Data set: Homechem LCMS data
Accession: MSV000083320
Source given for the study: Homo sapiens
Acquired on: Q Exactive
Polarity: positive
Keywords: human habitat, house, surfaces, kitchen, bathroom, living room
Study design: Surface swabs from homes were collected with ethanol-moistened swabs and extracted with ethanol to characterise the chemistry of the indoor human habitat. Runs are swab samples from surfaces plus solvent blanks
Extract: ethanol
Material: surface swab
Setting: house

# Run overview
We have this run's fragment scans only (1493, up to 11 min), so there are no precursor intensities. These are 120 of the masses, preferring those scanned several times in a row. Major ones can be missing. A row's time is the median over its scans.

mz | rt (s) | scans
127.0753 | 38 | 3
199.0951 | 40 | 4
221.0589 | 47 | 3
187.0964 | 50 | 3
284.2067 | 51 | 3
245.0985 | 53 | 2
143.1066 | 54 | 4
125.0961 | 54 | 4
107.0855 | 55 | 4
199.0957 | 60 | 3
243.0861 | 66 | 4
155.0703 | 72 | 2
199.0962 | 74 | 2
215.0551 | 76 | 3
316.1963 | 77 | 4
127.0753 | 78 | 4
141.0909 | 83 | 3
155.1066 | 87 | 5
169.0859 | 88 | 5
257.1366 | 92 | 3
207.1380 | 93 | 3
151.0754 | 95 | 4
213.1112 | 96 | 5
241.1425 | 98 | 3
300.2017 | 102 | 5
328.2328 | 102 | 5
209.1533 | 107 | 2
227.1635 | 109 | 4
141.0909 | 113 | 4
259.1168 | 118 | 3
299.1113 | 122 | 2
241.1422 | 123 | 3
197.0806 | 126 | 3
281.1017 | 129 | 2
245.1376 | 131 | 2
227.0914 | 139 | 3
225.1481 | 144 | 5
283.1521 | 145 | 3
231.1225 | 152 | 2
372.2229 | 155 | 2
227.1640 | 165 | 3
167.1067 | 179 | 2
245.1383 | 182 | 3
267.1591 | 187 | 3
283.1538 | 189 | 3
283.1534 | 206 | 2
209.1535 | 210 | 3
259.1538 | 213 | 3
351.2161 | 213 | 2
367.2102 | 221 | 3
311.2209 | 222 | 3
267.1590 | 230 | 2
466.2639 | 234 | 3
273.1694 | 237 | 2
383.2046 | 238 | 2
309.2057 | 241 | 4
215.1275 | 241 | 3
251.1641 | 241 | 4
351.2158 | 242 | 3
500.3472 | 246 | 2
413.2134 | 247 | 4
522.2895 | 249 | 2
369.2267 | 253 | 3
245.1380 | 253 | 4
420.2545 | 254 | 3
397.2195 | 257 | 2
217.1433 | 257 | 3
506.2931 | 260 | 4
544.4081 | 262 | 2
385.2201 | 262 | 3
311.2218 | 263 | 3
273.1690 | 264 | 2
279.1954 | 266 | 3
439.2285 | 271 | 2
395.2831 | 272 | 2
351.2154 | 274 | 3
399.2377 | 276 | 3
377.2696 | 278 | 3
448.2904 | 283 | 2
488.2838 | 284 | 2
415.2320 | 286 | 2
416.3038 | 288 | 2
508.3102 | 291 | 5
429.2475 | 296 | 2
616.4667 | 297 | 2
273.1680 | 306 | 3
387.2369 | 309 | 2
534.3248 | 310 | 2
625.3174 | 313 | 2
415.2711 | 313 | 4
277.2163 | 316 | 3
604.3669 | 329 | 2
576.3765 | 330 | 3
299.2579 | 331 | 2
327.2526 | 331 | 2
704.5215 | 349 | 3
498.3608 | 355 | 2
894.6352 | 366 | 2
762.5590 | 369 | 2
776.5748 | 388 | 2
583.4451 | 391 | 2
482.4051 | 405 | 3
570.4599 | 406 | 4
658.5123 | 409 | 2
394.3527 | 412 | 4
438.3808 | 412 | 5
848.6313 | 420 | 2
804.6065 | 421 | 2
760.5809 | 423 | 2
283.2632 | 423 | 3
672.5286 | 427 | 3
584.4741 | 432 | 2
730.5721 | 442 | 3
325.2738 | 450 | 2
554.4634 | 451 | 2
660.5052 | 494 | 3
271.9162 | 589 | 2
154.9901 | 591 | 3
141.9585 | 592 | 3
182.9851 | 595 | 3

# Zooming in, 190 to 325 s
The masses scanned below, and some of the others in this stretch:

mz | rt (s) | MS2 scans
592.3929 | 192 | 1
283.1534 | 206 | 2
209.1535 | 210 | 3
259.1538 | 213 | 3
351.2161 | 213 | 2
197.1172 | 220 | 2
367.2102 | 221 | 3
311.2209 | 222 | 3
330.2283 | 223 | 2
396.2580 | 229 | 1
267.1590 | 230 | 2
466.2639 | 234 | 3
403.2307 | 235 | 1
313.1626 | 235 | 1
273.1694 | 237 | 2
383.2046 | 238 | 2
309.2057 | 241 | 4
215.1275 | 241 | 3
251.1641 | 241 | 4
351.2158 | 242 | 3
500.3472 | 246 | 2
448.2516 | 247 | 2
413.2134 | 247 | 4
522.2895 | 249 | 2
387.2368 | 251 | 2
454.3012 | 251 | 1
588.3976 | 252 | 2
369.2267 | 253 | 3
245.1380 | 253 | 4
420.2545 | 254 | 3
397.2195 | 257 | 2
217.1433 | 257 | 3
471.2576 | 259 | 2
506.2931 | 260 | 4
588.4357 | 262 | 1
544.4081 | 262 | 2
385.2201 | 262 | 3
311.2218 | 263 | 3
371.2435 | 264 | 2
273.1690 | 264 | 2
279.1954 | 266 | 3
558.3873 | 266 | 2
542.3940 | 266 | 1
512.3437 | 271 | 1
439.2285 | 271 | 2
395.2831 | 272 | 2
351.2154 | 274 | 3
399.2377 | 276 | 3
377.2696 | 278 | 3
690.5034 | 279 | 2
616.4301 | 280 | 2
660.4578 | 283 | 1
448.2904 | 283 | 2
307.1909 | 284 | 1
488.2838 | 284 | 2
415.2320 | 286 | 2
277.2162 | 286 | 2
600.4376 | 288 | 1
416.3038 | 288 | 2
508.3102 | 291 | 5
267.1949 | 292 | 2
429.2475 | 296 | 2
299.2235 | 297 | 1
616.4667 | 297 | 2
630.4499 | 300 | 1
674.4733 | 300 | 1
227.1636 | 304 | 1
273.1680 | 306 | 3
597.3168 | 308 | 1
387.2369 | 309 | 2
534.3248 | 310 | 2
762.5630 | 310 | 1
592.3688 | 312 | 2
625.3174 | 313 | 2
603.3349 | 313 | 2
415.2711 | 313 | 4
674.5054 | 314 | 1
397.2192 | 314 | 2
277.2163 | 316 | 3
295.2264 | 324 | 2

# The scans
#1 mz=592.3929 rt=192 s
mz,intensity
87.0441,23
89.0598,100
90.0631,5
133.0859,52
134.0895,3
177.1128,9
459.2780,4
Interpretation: C26H58NO13+; most likely C26H54O13 as [M+NH4]+. No structure assigned. Estimated probability 0.75. Class: Organooxygen compounds.
Fragment ions:
87.0441 = C4H7O2+
89.0598 = C4H9O2+
133.0859 = C6H13O3+
177.1128 = C8H17O4+
459.2780 = C20H43O11+ loss of C6H15NO2
Ranked candidates for C26H54O13 [M+NH4]+:
CCOCCOCCOCCOCCOCCOCCOCCOCCOCCOCCOCCOCCO 0.43
OCCOCCOCCOCCOCCOCCCCOCCOCCOCCOCCOCCOCCO 0.05
something else 0.52

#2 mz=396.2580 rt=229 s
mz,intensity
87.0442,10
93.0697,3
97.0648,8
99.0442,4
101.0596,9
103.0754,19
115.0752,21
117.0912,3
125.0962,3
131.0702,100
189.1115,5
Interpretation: Tentative composition C18H38NO8+. Estimated probability 0.65.
Fragment ions:
87.0442 = C4H7O2+
97.0648 = C6H9O+
101.0596 = C5H9O2+
103.0754 = C5H11O2+
115.0752 = C6H11O2+
131.0702 = C6H11O3+
189.1115 = C9H17O4+

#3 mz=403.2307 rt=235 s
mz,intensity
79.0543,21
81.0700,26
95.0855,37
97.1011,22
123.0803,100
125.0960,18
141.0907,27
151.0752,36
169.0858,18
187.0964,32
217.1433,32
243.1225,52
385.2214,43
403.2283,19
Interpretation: By mass alone: 141.0907 C8H13O2+, 125.0960 C8H13O+, 123.0803 C8H11O+, 97.1011 C7H13+, 95.0855 C7H11+, 81.0700 C6H9+, 79.0543 C6H7+.

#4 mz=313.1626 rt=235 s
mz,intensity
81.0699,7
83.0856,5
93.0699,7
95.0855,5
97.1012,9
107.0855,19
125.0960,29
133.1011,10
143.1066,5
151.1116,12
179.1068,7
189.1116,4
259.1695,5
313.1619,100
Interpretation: Tentative composition C14H26NaO6+. This ion alone may not settle the call. Estimated probability 0.68.
Fragment ions:
81.0699 = C6H9+
83.0856 = C6H11+
93.0699 = C7H9+
95.0855 = C7H11+
97.1012 = C7H13+
107.0855 = C8H11+
125.0960 = C8H13O+ loss of C6H13NaO5
133.1011 = C10H13+
143.1066 = C8H15O2+ loss of C6H11NaO4
151.1116 = C10H15O+
179.1068 = C11H15O2+
189.1116 = C9H17O4+ loss of C5H9NaO2
313.1619 = C14H26NaO6+ precursor

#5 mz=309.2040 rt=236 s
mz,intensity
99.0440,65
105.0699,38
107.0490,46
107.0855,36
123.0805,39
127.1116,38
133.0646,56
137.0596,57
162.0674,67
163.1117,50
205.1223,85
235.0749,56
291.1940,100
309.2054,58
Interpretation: Tentative composition C18H29O4+. Estimated probability 0.79.
Fragment ions:
99.0440 = C5H7O2+
105.0699 = C8H9+
107.0490 = C7H7O+
107.0855 = C8H11+
123.0805 = C8H11O+ loss of C10H18O3
127.1116 = C8H15O+ loss of C10H14O3
133.0646 = C9H9O+ loss of C9H20O3
137.0596 = C8H9O2+ loss of C10H20O2
162.0674 = C10H10O2+•
163.1117 = C11H15O+ loss of C7H14O3
205.1223 = C13H17O2+ loss of C5H12O2
309.2054 = C18H29O4+ precursor

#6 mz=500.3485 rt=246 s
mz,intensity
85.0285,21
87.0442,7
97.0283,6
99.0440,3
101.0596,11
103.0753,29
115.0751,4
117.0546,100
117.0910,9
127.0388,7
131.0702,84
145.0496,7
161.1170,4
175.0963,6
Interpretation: Ranked ion formulas (unconfirmed): C29H46N3O4+ 0.49. By mass alone: 145.0496 C6H9O4+, 131.0702 C6H11O3+, 127.0388 C6H7O3+, 117.0910 C6H13O2+, 117.0546 C5H9O3+, 103.0753 C5H11O2+, 101.0596 C5H9O2+, 97.0283 C5H5O2+, 87.0442 C4H7O2+, 85.0285 C4H5O2+.

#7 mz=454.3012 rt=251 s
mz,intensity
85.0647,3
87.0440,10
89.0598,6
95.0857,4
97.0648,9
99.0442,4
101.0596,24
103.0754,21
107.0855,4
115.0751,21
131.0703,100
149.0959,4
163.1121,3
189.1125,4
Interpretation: Tentative composition C21H44NO9+. Estimated probability 0.66.
Fragment ions:
87.0440 = C4H7O2+
89.0598 = C4H9O2+
95.0857 = C7H11+
97.0648 = C6H9O+
101.0596 = C5H9O2+
103.0754 = C5H11O2+
107.0855 = C8H11+
115.0751 = C6H11O2+
131.0703 = C6H11O3+
189.1125 = C9H17O4+

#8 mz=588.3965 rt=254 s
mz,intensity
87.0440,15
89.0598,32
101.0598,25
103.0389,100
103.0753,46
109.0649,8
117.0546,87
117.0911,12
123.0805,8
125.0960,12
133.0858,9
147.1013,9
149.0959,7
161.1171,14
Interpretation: Tentative composition C27H58NO12+. This scan alone may not settle the call. Estimated probability 0.71.
Fragment ions:
87.0440 = C4H7O2+
89.0598 = C4H9O2+
101.0598 = C5H9O2+
103.0389 = C4H7O3+
103.0753 = C5H11O2+
109.0649 = C7H9O+
117.0546 = C5H9O3+
117.0911 = C6H13O2+
123.0805 = C8H11O+
125.0960 = C8H13O+
133.0858 = C6H13O3+
147.1013 = C7H15O3+
149.0959 = C10H13O+
161.1171 = C8H17O3+

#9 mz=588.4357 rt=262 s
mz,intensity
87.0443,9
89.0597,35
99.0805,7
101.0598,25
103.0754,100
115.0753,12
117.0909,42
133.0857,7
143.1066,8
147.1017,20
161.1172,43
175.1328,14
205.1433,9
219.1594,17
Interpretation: Ranked ion formulas (unconfirmed): C34H58N3O5+ 0.13. By mass alone: 161.1172 C8H17O3+, 147.1017 C7H15O3+, 143.1066 C8H15O2+, 133.0857 C6H13O3+, 117.0909 C6H13O2+, 115.0753 C6H11O2+, 103.0754 C5H11O2+, 101.0598 C5H9O2+, 99.0805 C6H11O+, 89.0597 C4H9O2+, 87.0443 C4H7O2+. Commonly read as 89.0597 (polyethylene glycol unit), though other structures fit.

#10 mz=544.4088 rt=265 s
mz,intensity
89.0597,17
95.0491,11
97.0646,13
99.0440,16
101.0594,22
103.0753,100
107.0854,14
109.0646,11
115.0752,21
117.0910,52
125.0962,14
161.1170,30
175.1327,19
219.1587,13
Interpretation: By mass alone: 161.1170 C8H17O3+, 125.0962 C8H13O+, 117.0910 C6H13O2+, 115.0752 C6H11O2+, 109.0646 C7H9O+, 107.0854 C8H11+, 103.0753 C5H11O2+, 101.0594 C5H9O2+, 99.0440 C5H7O2+, 97.0646 C6H9O+, 95.0491 C6H7O+, 89.0597 C4H9O2+. Commonly read as 89.0597 (polyethylene glycol unit), though other structures fit.

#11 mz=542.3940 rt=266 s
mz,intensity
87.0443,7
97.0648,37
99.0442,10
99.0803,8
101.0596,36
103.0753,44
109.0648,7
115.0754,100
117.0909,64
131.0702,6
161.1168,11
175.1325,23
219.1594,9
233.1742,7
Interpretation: Ranked ion formulas (unconfirmed): C32H52N3O4+ 0.12. By mass alone: 161.1168 C8H17O3+, 131.0702 C6H11O3+, 117.0909 C6H13O2+, 115.0754 C6H11O2+, 109.0648 C7H9O+, 103.0753 C5H11O2+, 101.0596 C5H9O2+, 99.0803 C6H11O+, 99.0442 C5H7O2+, 97.0648 C6H9O+, 87.0443 C4H7O2+.

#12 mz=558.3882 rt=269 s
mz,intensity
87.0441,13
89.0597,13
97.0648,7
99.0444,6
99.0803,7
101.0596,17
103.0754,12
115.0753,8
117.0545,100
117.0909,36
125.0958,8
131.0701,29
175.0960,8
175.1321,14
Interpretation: By mass alone: 131.0701 C6H11O3+, 125.0958 C8H13O+, 117.0909 C6H13O2+, 117.0545 C5H9O3+, 115.0753 C6H11O2+, 103.0754 C5H11O2+, 101.0596 C5H9O2+, 99.0803 C6H11O+, 99.0444 C5H7O2+, 97.0648 C6H9O+, 89.0597 C4H9O2+, 87.0441 C4H7O2+.

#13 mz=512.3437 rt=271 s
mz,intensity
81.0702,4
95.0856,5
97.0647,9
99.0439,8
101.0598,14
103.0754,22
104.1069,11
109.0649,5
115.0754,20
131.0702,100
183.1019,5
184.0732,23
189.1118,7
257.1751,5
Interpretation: Tentative composition C24H50NO10+. Estimated probability 0.59.
Fragment ions:
81.0702 = C6H9+
95.0856 = C7H11+
97.0647 = C6H9O+
99.0439 = C5H7O2+
101.0598 = C5H9O2+
103.0754 = C5H11O2+
109.0649 = C7H9O+
115.0754 = C6H11O2+
131.0702 = C6H11O3+
183.1019 = C10H15O3+
189.1118 = C9H17O4+
257.1751 = C14H25O4+

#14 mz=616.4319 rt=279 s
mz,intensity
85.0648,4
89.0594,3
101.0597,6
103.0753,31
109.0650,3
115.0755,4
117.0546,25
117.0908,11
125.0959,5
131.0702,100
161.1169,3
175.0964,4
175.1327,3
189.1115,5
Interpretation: Ranked ion formulas (unconfirmed): C35H58N3O6+ 0.43. By mass alone: 131.0702 C6H11O3+, 117.0908 C6H13O2+, 117.0546 C5H9O3+, 103.0753 C5H11O2+, 101.0597 C5H9O2+.

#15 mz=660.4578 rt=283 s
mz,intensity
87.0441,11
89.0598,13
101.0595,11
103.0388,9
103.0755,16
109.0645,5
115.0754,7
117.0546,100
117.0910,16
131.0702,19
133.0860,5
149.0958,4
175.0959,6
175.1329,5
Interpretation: Ranked ion formulas (unconfirmed): C37H62N3O7+ 0.45; C35H67NO8P+ 0.24. By mass alone: 133.0860 C6H13O3+, 131.0702 C6H11O3+, 117.0910 C6H13O2+, 117.0546 C5H9O3+, 115.0754 C6H11O2+, 109.0645 C7H9O+, 103.0755 C5H11O2+, 103.0388 C4H7O3+, 101.0595 C5H9O2+, 89.0598 C4H9O2+, 87.0441 C4H7O2+.

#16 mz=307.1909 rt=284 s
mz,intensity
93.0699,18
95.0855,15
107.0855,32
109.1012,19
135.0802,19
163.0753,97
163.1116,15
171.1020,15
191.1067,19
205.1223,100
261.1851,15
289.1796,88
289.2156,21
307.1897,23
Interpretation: A weak lead: FA 18:5;O2, C18H26O4, [M+H]+. Estimated probability 0.66.
Fragment ions:
93.0699 = C7H9+
95.0855 = C7H11+
107.0855 = C8H11+
109.1012 = C8H13+ loss of C10H14O4
135.0802 = C9H11O+ loss of C9H16O3
163.0753 = C10H11O2+ loss of C8H16O2
163.1116 = C11H15O+ loss of C7H12O3
171.1020 = C9H15O3+ loss of C9H12O
191.1067 = C12H15O2+ loss of C6H12O2
205.1223 = C13H17O2+ loss of C5H10O2
261.1851 = C17H25O2+ loss of CH2O2
289.1796 = C18H25O3+ loss of H2O
307.1897 = C18H27O4+ precursor

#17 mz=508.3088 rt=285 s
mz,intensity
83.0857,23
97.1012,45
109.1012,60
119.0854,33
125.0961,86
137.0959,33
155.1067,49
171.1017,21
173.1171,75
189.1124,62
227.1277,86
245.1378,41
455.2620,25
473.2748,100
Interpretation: C24H46NO10+; most likely C24H42O10 as [M+NH4]+. No structure assigned. Estimated probability 0.79.
Fragment ions:
83.0857 = C6H11+
97.1012 = C7H13+
109.1012 = C8H13+
119.0854 = C9H11+
125.0961 = C8H13O+
137.0959 = C9H13O+
155.1067 = C9H15O2+
171.1017 = C9H15O3+
173.1171 = C9H17O3+
189.1124 = C9H17O4+
227.1277 = C12H19O4+
245.1378 = C12H21O5+
455.2620 = C24H39O8+ loss of 2 H2O + NH3
473.2748 = C24H41O9+ loss of H2O + NH3

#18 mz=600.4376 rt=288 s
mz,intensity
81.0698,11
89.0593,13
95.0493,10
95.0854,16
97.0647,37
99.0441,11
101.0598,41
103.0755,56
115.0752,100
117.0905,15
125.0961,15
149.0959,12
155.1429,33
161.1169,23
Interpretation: Ranked ion formulas (unconfirmed): C33H63NO6P+ 0.39; C35H58N3O5+ 0.10. By mass alone: 161.1169 C8H17O3+, 155.1429 C10H19O+, 149.0959 C10H13O+, 125.0961 C8H13O+, 115.0752 C6H11O2+, 103.0755 C5H11O2+, 101.0598 C5H9O2+, 99.0441 C5H7O2+, 97.0647 C6H9O+, 95.0854 C7H11+, 95.0493 C6H7O+, 89.0593 C4H9O2+, 81.0698 C6H9+.

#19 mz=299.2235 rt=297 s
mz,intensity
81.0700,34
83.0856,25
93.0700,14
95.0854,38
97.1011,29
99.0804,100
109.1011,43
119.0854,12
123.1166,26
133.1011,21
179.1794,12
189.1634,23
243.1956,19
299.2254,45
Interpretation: By mass alone: 123.1166 C9H15+, 109.1011 C8H13+, 99.0804 C6H11O+, 97.1011 C7H13+, 95.0854 C7H11+, 93.0700 C7H9+, 83.0856 C6H11+, 81.0700 C6H9+.

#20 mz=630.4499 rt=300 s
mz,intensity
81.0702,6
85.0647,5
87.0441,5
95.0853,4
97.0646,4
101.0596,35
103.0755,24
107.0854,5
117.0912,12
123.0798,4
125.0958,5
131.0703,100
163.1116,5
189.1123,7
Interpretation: Ranked ion formulas (unconfirmed): C34H65NO7P+ 0.42. By mass alone: 163.1116 C11H15O+, 131.0703 C6H11O3+, 117.0912 C6H13O2+, 103.0755 C5H11O2+, 101.0596 C5H9O2+, 87.0441 C4H7O2+, 85.0647 C5H9O+, 81.0702 C6H9+.

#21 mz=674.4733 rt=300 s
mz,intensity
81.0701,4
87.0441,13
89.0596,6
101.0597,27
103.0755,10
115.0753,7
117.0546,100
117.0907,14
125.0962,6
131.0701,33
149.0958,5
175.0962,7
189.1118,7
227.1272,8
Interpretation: Ranked ion formulas (unconfirmed): C38H64N3O7+ 0.41; C36H69NO8P+ 0.22. By mass alone: 131.0701 C6H11O3+, 125.0962 C8H13O+, 117.0907 C6H13O2+, 117.0546 C5H9O3+, 115.0753 C6H11O2+, 103.0755 C5H11O2+, 101.0597 C5H9O2+, 89.0596 C4H9O2+, 87.0441 C4H7O2+.

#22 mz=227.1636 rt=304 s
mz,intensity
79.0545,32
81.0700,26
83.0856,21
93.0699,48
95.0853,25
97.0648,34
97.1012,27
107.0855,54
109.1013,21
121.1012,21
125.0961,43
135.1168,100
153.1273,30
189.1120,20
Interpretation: A weak lead: FA 11:2;O ethyl ester, C13H22O3, [M+H]+. Estimated probability 0.54.
Fragment ions:
79.0545 = C6H7+ loss of C7H16O3
81.0700 = C6H9+ loss of C7H14O3
83.0856 = C6H11+ loss of C7H12O3
93.0699 = C7H9+ loss of C6H14O3
95.0853 = C7H11+ loss of C6H12O3
97.0648 = C6H9O+ loss of C7H14O2
97.1012 = C7H13+ loss of C6H10O3
107.0855 = C8H11+ loss of C5H12O3
109.1013 = C8H13+ loss of C5H10O3
121.1012 = C9H13+ loss of C4H10O3
125.0961 = C8H13O+ loss of C5H10O2
135.1168 = C10H15+ loss of C3H8O3
153.1273 = C10H17O+ loss of C3H6O2

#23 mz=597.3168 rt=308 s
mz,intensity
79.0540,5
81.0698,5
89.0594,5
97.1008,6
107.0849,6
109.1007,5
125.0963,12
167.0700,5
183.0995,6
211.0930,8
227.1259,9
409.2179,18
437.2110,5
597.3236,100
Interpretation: By mass alone: 125.0963 C8H13O+, 109.1007 C8H13+, 107.0849 C8H11+, 97.1008 C7H13+, 89.0594 C4H9O2+, 81.0698 C6H9+, 79.0540 C6H7+. Commonly read as 89.0594 (polyethylene glycol unit), though other structures fit.

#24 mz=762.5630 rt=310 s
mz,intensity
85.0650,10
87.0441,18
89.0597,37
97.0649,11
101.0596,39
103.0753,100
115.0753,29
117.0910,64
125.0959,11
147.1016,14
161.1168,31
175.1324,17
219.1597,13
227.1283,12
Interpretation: By mass alone: 161.1168 C8H17O3+, 147.1016 C7H15O3+, 125.0959 C8H13O+, 117.0910 C6H13O2+, 115.0753 C6H11O2+, 103.0753 C5H11O2+, 101.0596 C5H9O2+, 97.0649 C6H9O+, 89.0597 C4H9O2+, 87.0441 C4H7O2+, 85.0650 C5H9O+. Commonly read as 89.0597 (polyethylene glycol unit), though other structures fit.

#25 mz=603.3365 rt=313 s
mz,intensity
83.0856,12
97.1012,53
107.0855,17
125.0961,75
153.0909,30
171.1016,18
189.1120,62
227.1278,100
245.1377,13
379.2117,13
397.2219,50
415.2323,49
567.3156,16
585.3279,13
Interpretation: Tentative composition C30H51O12+.
Fragment ions:
83.0856 = C6H11+
97.1012 = C7H13+
107.0855 = C8H11+
125.0961 = C8H13O+
153.0909 = C9H13O2+
171.1016 = C9H15O3+
189.1120 = C9H17O4+
227.1278 = C12H19O4+
245.1377 = C12H21O5+
379.2117 = C21H31O6+
397.2219 = C21H33O7+
415.2323 = C21H35O8+ loss of C9H16O4
567.3156 = C30H47O10+ loss of 2 H2O
585.3279 = C30H49O11+ loss of H2O

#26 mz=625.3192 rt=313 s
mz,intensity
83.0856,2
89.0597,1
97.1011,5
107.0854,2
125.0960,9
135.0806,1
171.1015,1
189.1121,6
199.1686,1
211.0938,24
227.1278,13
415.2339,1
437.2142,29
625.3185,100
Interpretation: Tentative composition C30H50NaO12+.
Fragment ions:
83.0856 = C6H11+
89.0597 = C4H9O2+
97.1011 = C7H13+
107.0854 = C8H11+
125.0960 = C8H13O+
135.0806 = C9H11O+
171.1015 = C9H15O3+
189.1121 = C9H17O4+
199.1686 = C12H23O2+
211.0938 = C9H16NaO4+
227.1278 = C12H19O4+
415.2339 = C21H35O8+
437.2142 = C21H34NaO8+ loss of C9H16O4
625.3185 = C30H50NaO12+ precursor

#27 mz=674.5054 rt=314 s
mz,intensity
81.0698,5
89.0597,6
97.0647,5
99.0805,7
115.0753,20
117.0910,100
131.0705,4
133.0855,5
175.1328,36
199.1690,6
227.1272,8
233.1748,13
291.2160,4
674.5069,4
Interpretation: Tentatively PPG (11), CC(O)COC(C)COC(C)COC(C)COC(C)COC(C)COC(C)COC(C)COC(C)COC(C)COC(C)CO (C33H68O12, [M+NH4]+). Estimated probability 0.69.
Fragment ions:
81.0698 = C6H9+
89.0597 = C4H9O2+
97.0647 = C6H9O+
99.0805 = C6H11O+
115.0753 = C6H11O2+
117.0910 = C6H13O2+
133.0855 = C6H13O3+
175.1328 = C9H19O3+
199.1690 = C12H23O2+
227.1272 = C12H19O4+
233.1748 = C12H25O4+
291.2160 = C15H31O5+
674.5069 = C33H72NO12+ precursor
Ranked candidates for C33H68O12 [M+NH4]+:
PPG (11), CC(O)COC(C)COC(C)COC(C)COC(C)COC(C)COC(C)COC(C)COC(C)COC(C)COC(C)CO 0.69
something else 0.31

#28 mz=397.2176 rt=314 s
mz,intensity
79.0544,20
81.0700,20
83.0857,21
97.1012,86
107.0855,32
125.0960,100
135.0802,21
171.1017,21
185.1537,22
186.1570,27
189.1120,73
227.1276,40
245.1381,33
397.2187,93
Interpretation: Ranked ion formulas (unconfirmed): C16H33N2O9+ 0.70. Under C16H33N2O9+: peaks explained: 245.1381 C12H21O5+, 189.1120 C9H17O4+, 185.1537 C11H21O2+, 171.1017 C9H15O3+, 135.0802 C9H11O+, 125.0960 C8H13O+, 107.0855 C8H11+, 97.1012 C7H13+, 83.0857 C6H11+, 81.0700 C6H9+, 79.0544 C6H7+.

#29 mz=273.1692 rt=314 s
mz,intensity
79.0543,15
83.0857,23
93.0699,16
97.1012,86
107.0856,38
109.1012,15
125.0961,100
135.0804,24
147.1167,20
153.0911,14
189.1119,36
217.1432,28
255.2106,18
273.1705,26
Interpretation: C14H25O5+; most likely C14H24O5 as [M+H]+. No structure assigned. Estimated probability 0.82.
Fragment ions:
79.0543 = C6H7+ loss of C8H18O5
83.0857 = C6H11+ loss of C8H14O5
93.0699 = C7H9+ loss of C7H16O5
97.1012 = C7H13+ loss of C7H12O5
107.0856 = C8H11+ loss of C6H14O5
109.1012 = C8H13+ loss of C6H12O5
125.0961 = C8H13O+ loss of C6H12O4
135.0804 = C9H11O+
147.1167 = C11H15+
153.0911 = C9H13O2+ loss of C5H12O3
189.1119 = C9H17O4+ loss of C5H8O
217.1432 = C11H21O4+ loss of C3H4O
273.1705 = C14H25O5+ precursor

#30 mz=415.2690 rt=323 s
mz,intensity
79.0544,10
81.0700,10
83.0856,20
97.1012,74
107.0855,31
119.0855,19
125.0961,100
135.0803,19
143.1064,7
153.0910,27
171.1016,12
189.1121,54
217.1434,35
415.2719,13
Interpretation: Tentative composition C22H39O7+. This ion alone may not settle the call. Estimated probability 0.80.
Fragment ions:
79.0544 = C6H7+
81.0700 = C6H9+
83.0856 = C6H11+
97.1012 = C7H13+
107.0855 = C8H11+
119.0855 = C9H11+
125.0961 = C8H13O+
135.0803 = C9H11O+
143.1064 = C8H15O2+
153.0910 = C9H13O2+
171.1016 = C9H15O3+
189.1121 = C9H17O4+
217.1434 = C11H21O4+ loss of C11H18O3
415.2719 = C22H39O7+ precursor

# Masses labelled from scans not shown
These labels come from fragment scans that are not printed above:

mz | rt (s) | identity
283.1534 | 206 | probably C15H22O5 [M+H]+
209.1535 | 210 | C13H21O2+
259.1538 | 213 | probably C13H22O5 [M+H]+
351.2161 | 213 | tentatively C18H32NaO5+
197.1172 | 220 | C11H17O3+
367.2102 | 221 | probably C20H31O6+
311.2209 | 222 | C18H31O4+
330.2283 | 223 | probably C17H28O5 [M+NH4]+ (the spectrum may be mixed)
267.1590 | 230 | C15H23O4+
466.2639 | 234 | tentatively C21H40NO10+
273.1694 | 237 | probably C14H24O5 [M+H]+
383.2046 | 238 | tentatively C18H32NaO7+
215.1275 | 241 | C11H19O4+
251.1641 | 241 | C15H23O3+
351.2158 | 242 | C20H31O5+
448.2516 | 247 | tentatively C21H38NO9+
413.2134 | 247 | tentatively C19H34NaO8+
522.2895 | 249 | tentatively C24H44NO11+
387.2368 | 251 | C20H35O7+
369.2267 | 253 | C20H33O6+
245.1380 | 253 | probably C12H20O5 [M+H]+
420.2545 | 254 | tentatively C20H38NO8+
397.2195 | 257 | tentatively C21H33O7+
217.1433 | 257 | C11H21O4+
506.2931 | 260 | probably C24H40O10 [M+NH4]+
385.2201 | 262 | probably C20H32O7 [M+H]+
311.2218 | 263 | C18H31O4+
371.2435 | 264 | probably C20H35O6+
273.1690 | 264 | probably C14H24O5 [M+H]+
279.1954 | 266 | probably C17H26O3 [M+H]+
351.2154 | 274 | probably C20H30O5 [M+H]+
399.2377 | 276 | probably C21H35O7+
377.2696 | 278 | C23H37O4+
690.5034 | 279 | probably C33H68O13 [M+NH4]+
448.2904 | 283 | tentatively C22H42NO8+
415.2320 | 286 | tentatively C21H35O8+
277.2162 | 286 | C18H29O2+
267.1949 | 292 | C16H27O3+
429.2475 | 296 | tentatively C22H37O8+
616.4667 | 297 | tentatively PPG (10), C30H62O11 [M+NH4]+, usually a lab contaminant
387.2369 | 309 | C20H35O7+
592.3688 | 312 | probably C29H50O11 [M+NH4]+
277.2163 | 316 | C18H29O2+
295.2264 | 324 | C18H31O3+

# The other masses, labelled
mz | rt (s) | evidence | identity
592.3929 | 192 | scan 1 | probably C26H54O13 [M+NH4]+
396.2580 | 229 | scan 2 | tentatively C18H38NO8+
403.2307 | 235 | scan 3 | unknown
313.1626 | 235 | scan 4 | tentatively C14H26NaO6+
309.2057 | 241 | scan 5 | tentatively C18H29O4+
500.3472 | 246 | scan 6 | unknown
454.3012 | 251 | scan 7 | tentatively C21H44NO9+
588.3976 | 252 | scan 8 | tentatively C27H58NO12+
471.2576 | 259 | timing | probably [M+H-H2O]+ of the molecule that gives 506.2931 (C24H40O10)
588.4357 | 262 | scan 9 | unknown
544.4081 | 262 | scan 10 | unknown
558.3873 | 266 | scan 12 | unknown
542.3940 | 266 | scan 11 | unknown
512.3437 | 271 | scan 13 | tentatively C24H50NO10+
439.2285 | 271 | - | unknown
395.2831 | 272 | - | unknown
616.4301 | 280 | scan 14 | unknown
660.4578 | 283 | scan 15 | unknown
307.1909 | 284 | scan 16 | tentatively FA 18:5;O2, C18H26O4 [M+H]+
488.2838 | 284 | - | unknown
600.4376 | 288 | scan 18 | unknown
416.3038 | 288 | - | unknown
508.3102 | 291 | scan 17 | probably C24H42O10 [M+NH4]+
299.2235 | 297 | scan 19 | unknown
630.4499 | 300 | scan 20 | unknown
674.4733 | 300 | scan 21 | unknown
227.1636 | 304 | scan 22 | tentatively FA 11:2;O ethyl ester, C13H22O3 [M+H]+
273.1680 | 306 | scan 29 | probably C14H24O5 [M+H]+
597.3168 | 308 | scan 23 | unknown
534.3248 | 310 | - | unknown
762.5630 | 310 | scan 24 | unknown
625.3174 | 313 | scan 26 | tentatively C30H50NaO12+
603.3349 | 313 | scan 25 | tentatively C30H51O12+
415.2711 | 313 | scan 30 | tentatively C22H39O7+
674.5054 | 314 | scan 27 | tentatively PPG (11), C33H68O12 [M+NH4]+, usually a lab contaminant
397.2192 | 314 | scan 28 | unknown

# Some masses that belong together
- At 260 s, 2 masses probably come from one molecule, C24H40O10: 506.2931 [M+NH4]+ and 471.2576 [M+H-H2O]+.